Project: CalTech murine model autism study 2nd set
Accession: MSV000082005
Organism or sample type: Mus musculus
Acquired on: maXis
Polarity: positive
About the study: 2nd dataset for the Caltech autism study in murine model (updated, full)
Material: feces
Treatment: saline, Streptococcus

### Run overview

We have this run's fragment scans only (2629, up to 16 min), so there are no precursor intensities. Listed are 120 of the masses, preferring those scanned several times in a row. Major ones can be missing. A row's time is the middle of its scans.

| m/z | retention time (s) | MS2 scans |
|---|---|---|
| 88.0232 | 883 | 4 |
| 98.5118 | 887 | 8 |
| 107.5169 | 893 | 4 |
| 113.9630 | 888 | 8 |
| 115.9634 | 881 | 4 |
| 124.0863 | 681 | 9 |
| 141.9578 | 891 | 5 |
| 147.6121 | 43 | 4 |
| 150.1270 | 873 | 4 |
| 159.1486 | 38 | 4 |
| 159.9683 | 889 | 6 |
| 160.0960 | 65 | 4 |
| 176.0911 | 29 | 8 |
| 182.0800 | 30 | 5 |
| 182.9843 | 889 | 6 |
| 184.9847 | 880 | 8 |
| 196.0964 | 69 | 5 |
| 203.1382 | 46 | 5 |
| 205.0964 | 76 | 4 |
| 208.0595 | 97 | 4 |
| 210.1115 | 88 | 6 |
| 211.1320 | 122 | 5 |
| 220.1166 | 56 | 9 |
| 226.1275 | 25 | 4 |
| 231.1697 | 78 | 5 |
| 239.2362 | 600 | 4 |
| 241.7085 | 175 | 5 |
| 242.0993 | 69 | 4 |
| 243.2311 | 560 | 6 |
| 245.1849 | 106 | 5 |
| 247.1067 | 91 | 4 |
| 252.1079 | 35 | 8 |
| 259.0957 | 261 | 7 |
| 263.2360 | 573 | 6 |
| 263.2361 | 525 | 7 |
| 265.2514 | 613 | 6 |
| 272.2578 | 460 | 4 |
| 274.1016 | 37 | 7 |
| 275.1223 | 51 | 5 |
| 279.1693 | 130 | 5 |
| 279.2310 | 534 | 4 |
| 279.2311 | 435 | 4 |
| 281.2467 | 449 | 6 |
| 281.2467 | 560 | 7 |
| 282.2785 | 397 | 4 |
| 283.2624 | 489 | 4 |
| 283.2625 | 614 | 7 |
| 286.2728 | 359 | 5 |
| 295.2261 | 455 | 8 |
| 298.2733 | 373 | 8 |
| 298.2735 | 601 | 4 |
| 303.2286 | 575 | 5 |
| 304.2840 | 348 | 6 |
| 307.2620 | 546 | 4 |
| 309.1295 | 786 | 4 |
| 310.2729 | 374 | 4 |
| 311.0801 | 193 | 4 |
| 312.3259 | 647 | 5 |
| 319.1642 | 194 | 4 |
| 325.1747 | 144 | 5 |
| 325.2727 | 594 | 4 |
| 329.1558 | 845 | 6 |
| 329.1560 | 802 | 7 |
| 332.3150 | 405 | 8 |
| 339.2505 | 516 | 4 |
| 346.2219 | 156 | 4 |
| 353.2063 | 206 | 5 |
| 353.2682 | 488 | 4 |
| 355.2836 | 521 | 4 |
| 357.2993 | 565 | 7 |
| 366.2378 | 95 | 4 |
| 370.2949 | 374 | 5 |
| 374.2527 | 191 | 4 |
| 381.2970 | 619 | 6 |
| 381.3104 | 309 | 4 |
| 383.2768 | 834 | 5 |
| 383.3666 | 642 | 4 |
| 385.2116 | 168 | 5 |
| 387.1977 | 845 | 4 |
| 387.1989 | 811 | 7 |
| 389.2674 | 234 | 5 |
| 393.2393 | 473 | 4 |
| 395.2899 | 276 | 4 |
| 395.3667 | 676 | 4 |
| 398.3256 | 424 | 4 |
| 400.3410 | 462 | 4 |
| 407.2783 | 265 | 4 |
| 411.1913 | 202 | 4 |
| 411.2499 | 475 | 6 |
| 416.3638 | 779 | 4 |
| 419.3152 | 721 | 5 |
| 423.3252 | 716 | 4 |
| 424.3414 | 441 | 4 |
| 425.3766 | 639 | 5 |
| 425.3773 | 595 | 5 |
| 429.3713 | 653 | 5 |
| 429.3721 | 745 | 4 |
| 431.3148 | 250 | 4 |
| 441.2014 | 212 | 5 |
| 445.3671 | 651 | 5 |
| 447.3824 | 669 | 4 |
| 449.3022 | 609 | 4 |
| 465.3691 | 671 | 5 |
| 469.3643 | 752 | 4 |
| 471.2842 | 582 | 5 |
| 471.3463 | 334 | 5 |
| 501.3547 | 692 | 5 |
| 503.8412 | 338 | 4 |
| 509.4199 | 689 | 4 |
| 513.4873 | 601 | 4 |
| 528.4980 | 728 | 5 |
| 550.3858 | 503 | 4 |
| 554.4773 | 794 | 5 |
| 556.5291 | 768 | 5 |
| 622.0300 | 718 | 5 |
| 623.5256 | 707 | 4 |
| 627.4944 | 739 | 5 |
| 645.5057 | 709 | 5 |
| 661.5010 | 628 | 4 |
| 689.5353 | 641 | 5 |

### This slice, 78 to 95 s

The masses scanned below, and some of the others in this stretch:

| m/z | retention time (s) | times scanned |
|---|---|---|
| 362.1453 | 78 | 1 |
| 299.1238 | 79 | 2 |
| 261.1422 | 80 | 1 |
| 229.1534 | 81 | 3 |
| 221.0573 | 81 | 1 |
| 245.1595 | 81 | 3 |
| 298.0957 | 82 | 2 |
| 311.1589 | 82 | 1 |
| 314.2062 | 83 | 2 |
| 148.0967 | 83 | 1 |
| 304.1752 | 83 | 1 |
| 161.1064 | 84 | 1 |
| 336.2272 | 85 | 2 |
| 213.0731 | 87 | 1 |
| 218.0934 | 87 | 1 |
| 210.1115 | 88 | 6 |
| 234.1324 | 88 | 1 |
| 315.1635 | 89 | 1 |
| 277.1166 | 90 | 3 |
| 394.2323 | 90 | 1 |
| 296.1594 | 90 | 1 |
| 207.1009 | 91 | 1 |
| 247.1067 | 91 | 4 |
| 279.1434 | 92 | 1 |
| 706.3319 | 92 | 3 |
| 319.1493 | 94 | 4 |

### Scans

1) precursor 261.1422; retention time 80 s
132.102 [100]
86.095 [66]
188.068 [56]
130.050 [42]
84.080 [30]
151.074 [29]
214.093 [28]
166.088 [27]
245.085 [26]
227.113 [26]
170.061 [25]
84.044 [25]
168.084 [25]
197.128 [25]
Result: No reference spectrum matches. No confident formula. Low-mass fragments fit 84.080 C5H10N+, 84.044 C4H6NO+. Often a marker: 84.080 (lysine or pipecolate immonium), 84.044 (glutamate or glutamine fragment); isomers are possible.

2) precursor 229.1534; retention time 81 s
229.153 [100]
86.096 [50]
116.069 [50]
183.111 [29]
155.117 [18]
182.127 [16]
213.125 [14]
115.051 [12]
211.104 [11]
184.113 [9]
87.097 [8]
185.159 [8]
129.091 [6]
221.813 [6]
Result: Ion C11H21N2O3+, likely [M+H]+ of C11H20N2O3; structure open.

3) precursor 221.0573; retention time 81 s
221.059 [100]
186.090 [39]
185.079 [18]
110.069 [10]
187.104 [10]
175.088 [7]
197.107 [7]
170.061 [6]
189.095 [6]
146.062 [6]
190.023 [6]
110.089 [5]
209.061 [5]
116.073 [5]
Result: Ion formula C10H10ClN4+; adduct and structure open. A better scan would help confirm this.

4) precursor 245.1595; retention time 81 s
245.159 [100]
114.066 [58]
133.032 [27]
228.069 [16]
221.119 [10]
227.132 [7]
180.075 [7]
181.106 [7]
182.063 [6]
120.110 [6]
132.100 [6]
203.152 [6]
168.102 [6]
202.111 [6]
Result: Best ion formula, uncertain: C10H21N4O3+. A better scan would help confirm this.

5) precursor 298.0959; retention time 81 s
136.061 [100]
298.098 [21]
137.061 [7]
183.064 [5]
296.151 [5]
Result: Tentatively 5'-methylthioadenosine, CSCC1OC(n2cnc3c(N)ncnc32)C(O)C1O or a related isomer (C11H15N5O3S, [M+H]+). Estimated probability 0.61.
Possible structures for C11H15N5O3S [M+H]+ (probability): 5'-methylthioadenosine, CSCC1OC(n2cnc3c(N)ncnc32)C(O)C1O 0.36; something else 0.64
Assigned peaks: 136.061: C5H6N5+; 298.098: C11H16N5O3S+ precursor

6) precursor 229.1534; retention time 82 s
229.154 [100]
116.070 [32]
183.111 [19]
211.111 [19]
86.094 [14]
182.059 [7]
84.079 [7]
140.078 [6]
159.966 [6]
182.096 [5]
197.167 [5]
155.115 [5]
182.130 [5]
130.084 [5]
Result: Ion formula C11H21N2O3+; adduct and structure open. A better scan would help confirm this.

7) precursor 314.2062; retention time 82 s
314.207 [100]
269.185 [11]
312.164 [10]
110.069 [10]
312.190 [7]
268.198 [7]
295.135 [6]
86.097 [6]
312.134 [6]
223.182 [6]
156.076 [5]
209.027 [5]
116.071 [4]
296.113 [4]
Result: Best ion formula, uncertain: C15H28N3O4+. This spectrum alone may not be enough to confirm it.

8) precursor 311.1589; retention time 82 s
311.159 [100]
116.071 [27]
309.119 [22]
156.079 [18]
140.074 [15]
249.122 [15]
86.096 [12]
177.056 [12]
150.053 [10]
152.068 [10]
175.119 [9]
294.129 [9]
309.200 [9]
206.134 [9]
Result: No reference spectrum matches. No confident formula. Low-mass fragments fit 116.071 C5H10NO2+, 86.096 C5H12N+. Often a marker: 86.096 (leucine or isoleucine immonium); isomers are possible.

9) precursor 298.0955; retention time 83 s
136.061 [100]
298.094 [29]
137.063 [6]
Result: Tentatively 5'-methylthioadenosine, CSCC1OC(n2cnc3c(N)ncnc32)C(O)C1O or a related isomer (C11H15N5O3S, [M+H]+). Estimated probability 0.62.
Possible structures for C11H15N5O3S [M+H]+ (probability): 5'-methylthioadenosine, CSCC1OC(n2cnc3c(N)ncnc32)C(O)C1O 0.37; something else 0.63
Assigned peaks: 136.061: C5H6N5+; 298.094: C11H16N5O3S+ precursor

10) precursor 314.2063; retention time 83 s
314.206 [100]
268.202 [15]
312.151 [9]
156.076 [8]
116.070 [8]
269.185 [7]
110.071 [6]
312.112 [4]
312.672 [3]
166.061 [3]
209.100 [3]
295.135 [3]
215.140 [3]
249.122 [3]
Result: Best ion formula, uncertain: C15H28N3O4+.

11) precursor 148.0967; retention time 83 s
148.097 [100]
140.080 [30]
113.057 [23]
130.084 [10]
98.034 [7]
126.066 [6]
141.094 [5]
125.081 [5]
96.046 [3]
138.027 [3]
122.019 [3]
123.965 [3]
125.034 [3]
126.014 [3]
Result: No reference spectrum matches. No confident formula.

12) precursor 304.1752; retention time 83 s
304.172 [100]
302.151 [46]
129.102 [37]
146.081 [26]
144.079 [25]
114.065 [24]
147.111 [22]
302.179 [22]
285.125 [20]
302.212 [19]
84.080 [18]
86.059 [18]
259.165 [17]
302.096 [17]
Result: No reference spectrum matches. No confident formula. Low-mass fragments fit 129.102 C6H13N2O+, 114.065 C4H8N3O+, 86.059 C4H8NO+, 84.080 C5H10N+. Often a marker: 84.080 (lysine or pipecolate immonium); isomers are possible.

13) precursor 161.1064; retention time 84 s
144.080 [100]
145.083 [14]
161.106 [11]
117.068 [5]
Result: [M+H]+ of C10H12N2; best candidate, uncertain: Tryptamine, NCCc1c[nH]c2ccccc12. A better scan would help confirm this. Estimated probability 0.64.
Possible structures for C10H12N2 [M+H]+ (probability): Tryptamine, NCCc1c[nH]c2ccccc12 0.64; something else 0.36
Assigned peaks: 144.080: C10H10N+ loss of NH3; 161.106: C10H13N2+ precursor

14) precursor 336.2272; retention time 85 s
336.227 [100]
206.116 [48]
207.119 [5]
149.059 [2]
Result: Ion C18H30N3O3+, likely [M+H]+ of C18H29N3O3; structure open. Estimated probability 0.99. Likely class: Phenols.
Possible structures for C18H29N3O3 [M+H]+ (probability): CC(=O)NCCCCNCCCNC(=O)CCc1ccc(O)cc1 (in silico) 0.22; something else 0.78
Assigned peaks: 149.059: C9H9O2+; 206.116: C12H16NO2+; 336.227: C18H30N3O3+ precursor

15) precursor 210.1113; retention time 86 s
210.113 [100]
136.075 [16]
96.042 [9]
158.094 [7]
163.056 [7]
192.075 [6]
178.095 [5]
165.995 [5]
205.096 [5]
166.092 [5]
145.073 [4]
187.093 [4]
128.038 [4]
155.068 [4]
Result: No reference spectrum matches. No confident formula. Low-mass fragments fit 136.075 C8H10NO+. Often a marker: 136.075 (tyrosine immonium); isomers are possible.

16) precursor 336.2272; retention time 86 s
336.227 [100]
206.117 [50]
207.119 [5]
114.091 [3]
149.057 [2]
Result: Ion C18H30N3O3+, likely [M+H]+ of C18H29N3O3; structure open. Estimated probability 0.99. Likely class: Phenols.
Possible structures for C18H29N3O3 [M+H]+ (probability): CC(=O)NCCCCNCCCNC(=O)CCc1ccc(O)cc1 (in silico) 0.22; something else 0.78
Assigned peaks: 114.091: C6H12NO+; 206.117: C12H16NO2+; 336.227: C18H30N3O3+ precursor

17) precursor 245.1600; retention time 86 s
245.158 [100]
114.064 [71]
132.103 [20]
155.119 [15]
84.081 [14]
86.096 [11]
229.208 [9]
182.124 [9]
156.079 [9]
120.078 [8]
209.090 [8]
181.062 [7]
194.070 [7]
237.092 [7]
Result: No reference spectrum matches. No confident formula. Low-mass fragments fit 86.096 C5H12N+, 84.081 C5H10N+. Often a marker: 86.096 (leucine or isoleucine immonium), 84.081 (lysine or pipecolate immonium); isomers are possible.

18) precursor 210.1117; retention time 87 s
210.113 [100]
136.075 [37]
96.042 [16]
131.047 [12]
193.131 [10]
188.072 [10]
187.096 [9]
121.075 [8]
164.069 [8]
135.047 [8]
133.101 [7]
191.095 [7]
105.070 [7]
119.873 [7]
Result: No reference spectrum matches. No confident formula. Mass differences fit C2H6O to 164.069. Low-mass fragments fit 133.101 C10H13+, 105.070 C8H9+.

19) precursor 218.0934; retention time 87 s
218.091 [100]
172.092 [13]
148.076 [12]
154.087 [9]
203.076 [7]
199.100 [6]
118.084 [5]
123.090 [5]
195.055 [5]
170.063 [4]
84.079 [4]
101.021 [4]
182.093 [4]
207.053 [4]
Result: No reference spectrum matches. No confident formula.

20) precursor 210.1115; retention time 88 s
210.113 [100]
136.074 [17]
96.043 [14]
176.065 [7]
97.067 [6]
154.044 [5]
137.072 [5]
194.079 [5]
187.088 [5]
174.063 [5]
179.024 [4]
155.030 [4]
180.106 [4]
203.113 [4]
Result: Ion formula C11H16NO3+; adduct and structure open. A better scan would help confirm this.

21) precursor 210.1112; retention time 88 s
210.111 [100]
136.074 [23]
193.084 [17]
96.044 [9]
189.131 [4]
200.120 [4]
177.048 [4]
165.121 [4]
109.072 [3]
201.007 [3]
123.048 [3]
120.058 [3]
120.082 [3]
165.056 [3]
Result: Best ion formula, uncertain: C11H16NO3+.

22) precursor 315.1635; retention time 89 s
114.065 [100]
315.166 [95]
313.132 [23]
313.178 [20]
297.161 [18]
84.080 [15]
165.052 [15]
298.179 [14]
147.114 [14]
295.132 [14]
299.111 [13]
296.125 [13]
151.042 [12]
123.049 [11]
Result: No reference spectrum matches. No confident formula. Low-mass fragments fit 84.080 C5H10N+. Often a marker: 84.080 (lysine or pipecolate immonium); isomers are possible.

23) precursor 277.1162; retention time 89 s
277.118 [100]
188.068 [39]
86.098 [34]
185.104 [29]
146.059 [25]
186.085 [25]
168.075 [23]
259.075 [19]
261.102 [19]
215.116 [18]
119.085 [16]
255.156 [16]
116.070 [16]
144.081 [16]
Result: Best ion formula, uncertain: C14H17N2O4+. A better scan would help confirm this.

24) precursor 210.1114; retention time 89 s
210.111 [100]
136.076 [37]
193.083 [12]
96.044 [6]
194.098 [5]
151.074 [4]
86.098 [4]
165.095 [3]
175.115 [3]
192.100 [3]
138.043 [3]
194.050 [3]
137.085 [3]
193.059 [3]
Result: Ion C11H16NO3+, likely [M+H]+ of C11H15NO3; structure open.

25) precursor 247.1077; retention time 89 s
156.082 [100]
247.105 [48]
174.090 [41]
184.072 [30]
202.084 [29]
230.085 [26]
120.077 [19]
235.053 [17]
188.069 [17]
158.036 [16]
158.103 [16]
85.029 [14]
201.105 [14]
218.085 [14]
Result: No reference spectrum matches. No confident formula. Low-mass fragments fit 85.029 C4H5O2+.

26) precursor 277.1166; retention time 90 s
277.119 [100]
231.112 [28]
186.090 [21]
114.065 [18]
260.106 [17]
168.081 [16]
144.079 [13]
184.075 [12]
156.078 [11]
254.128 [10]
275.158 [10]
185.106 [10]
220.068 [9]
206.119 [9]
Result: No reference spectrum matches. No confident formula. Mass differences fit CH2O2 to 231.112. Low-mass fragments fit 168.081 C12H10N+.

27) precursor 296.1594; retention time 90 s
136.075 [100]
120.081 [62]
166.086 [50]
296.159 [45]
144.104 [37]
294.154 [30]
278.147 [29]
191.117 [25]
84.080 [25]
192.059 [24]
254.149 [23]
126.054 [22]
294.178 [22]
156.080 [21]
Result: Ion C14H22N3O4+, likely [M+H]+ of C14H21N3O4; structure open.

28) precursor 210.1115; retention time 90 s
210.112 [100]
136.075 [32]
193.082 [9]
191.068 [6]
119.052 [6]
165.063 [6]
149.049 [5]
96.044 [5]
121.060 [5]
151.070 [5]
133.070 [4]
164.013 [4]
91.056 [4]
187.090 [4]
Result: Ion C11H16NO3+, likely [M+H]+ of C11H15NO3; structure open.

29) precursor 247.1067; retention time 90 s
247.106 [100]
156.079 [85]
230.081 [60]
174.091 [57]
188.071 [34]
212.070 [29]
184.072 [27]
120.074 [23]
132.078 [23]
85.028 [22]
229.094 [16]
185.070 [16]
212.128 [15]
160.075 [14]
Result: The ion is best explained as C13H15N2O3+.
Assigned peaks: 85.028: C4H5O2+; 156.079: C11H10N+ loss of C2H5NO3; 160.075: C10H10NO+ loss of C3H5NO2; 174.091: C11H12NO+ loss of C2H3NO2; 185.070: C11H9N2O+ loss of C2H6O2; 188.071: C11H10NO2+ loss of C2H5NO; 212.070: C13H10NO2+ loss of H2O + NH3; 230.081: C13H12NO3+ loss of NH3; 247.106: C13H15N2O3+ precursor

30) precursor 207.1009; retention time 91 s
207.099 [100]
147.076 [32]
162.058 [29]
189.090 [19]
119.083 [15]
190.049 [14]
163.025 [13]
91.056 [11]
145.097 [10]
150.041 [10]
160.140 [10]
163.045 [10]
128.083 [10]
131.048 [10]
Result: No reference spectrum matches. No confident formula. Mass differences fit H2O to 189.090.

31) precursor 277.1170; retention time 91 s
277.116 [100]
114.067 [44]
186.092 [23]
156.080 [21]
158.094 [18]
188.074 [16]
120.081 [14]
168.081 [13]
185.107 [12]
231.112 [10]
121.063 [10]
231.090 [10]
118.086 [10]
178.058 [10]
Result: Best ion formula, uncertain: C14H17N2O4+. Estimated probability 0.60.
Assigned peaks: 118.086: C5H12NO2+; 120.081: C8H10N+; 156.080: C11H10N+; 168.081: C12H10N+; 185.107: C12H13N2+ loss of C2H4O4; 186.092: C12H12NO+ loss of C2H5NO3; 231.112: C13H15N2O2+ loss of CH2O2; 277.116: C14H17N2O4+ precursor

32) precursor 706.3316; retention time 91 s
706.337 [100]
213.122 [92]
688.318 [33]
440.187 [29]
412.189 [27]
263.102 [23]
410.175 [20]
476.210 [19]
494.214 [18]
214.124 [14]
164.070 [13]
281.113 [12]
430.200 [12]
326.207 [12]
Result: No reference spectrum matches. Tentative formulas, best first: C39H46F2N3O7+, score 0.22. Mass differences fit H2O to 688.318.

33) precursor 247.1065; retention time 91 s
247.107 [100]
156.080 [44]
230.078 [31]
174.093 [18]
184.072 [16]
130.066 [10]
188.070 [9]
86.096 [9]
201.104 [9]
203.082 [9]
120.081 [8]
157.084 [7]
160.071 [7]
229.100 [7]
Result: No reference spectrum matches. No confident formula. Low-mass fragments fit 156.080 C11H10N+, 86.096 C5H12N+.

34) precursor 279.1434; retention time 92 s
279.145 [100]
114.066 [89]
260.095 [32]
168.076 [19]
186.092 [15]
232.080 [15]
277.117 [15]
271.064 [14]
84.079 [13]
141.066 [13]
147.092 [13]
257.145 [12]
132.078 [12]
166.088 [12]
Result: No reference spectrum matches. No confident formula. Low-mass fragments fit 168.076 C7H10N3O2+, 147.092 C9H11N2+.

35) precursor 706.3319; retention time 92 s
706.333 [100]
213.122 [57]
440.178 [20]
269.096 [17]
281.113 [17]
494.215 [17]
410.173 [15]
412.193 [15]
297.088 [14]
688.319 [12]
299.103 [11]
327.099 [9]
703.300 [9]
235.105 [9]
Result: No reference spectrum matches. No confident formula. Mass differences fit H2O to 688.319.

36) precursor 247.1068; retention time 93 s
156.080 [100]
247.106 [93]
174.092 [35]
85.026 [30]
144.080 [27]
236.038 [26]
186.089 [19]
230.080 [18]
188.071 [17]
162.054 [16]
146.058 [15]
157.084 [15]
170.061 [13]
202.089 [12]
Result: Ion formula C13H15N2O3+; adduct and structure open. Estimated probability 0.99.
Assigned peaks: 144.080: C10H10N+; 156.080: C11H10N+ loss of C2H5NO3; 162.054: C9H8NO2+ loss of C4H7NO; 174.092: C11H12NO+ loss of C2H3NO2; 188.071: C11H10NO2+ loss of C2H5NO; 230.080: C13H12NO3+ loss of NH3; 247.106: C13H15N2O3+ precursor

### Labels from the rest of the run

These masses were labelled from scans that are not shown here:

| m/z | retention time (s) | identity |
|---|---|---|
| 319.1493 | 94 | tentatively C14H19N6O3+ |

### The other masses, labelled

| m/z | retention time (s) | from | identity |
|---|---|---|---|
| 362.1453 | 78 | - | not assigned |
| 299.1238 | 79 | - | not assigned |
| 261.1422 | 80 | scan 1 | not assigned |
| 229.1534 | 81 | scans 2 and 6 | probably C11H20N2O3 [M+H]+ |
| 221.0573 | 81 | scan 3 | probably C10H10ClN4+ |
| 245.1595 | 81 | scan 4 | tentatively C10H21N4O3+ |
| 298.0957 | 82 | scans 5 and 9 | tentatively 5'-methylthioadenosine or an isomer, C11H15N5O3S [M+H]+ |
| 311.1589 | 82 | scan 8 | not assigned |
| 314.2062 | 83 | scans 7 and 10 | tentatively C15H28N3O4+ |
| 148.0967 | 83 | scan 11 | not assigned |
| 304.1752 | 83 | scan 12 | not assigned |
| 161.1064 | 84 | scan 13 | tentatively Tryptamine, C10H12N2 [M+H]+ |
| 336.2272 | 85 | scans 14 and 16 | probably C18H29N3O3 [M+H]+ |
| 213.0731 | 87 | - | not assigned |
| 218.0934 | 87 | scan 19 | not assigned |
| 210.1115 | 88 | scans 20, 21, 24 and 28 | probably C11H15NO3 [M+H]+ |
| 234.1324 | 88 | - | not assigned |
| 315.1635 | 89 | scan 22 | not assigned |
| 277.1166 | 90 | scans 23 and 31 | tentatively C14H17N2O4+ |
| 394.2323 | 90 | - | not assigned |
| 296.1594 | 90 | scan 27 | probably C14H21N3O4 [M+H]+ |
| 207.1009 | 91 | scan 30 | not assigned |
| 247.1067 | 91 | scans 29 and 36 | C13H15N2O3+ |
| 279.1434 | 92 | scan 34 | not assigned |
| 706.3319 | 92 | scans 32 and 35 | not assigned |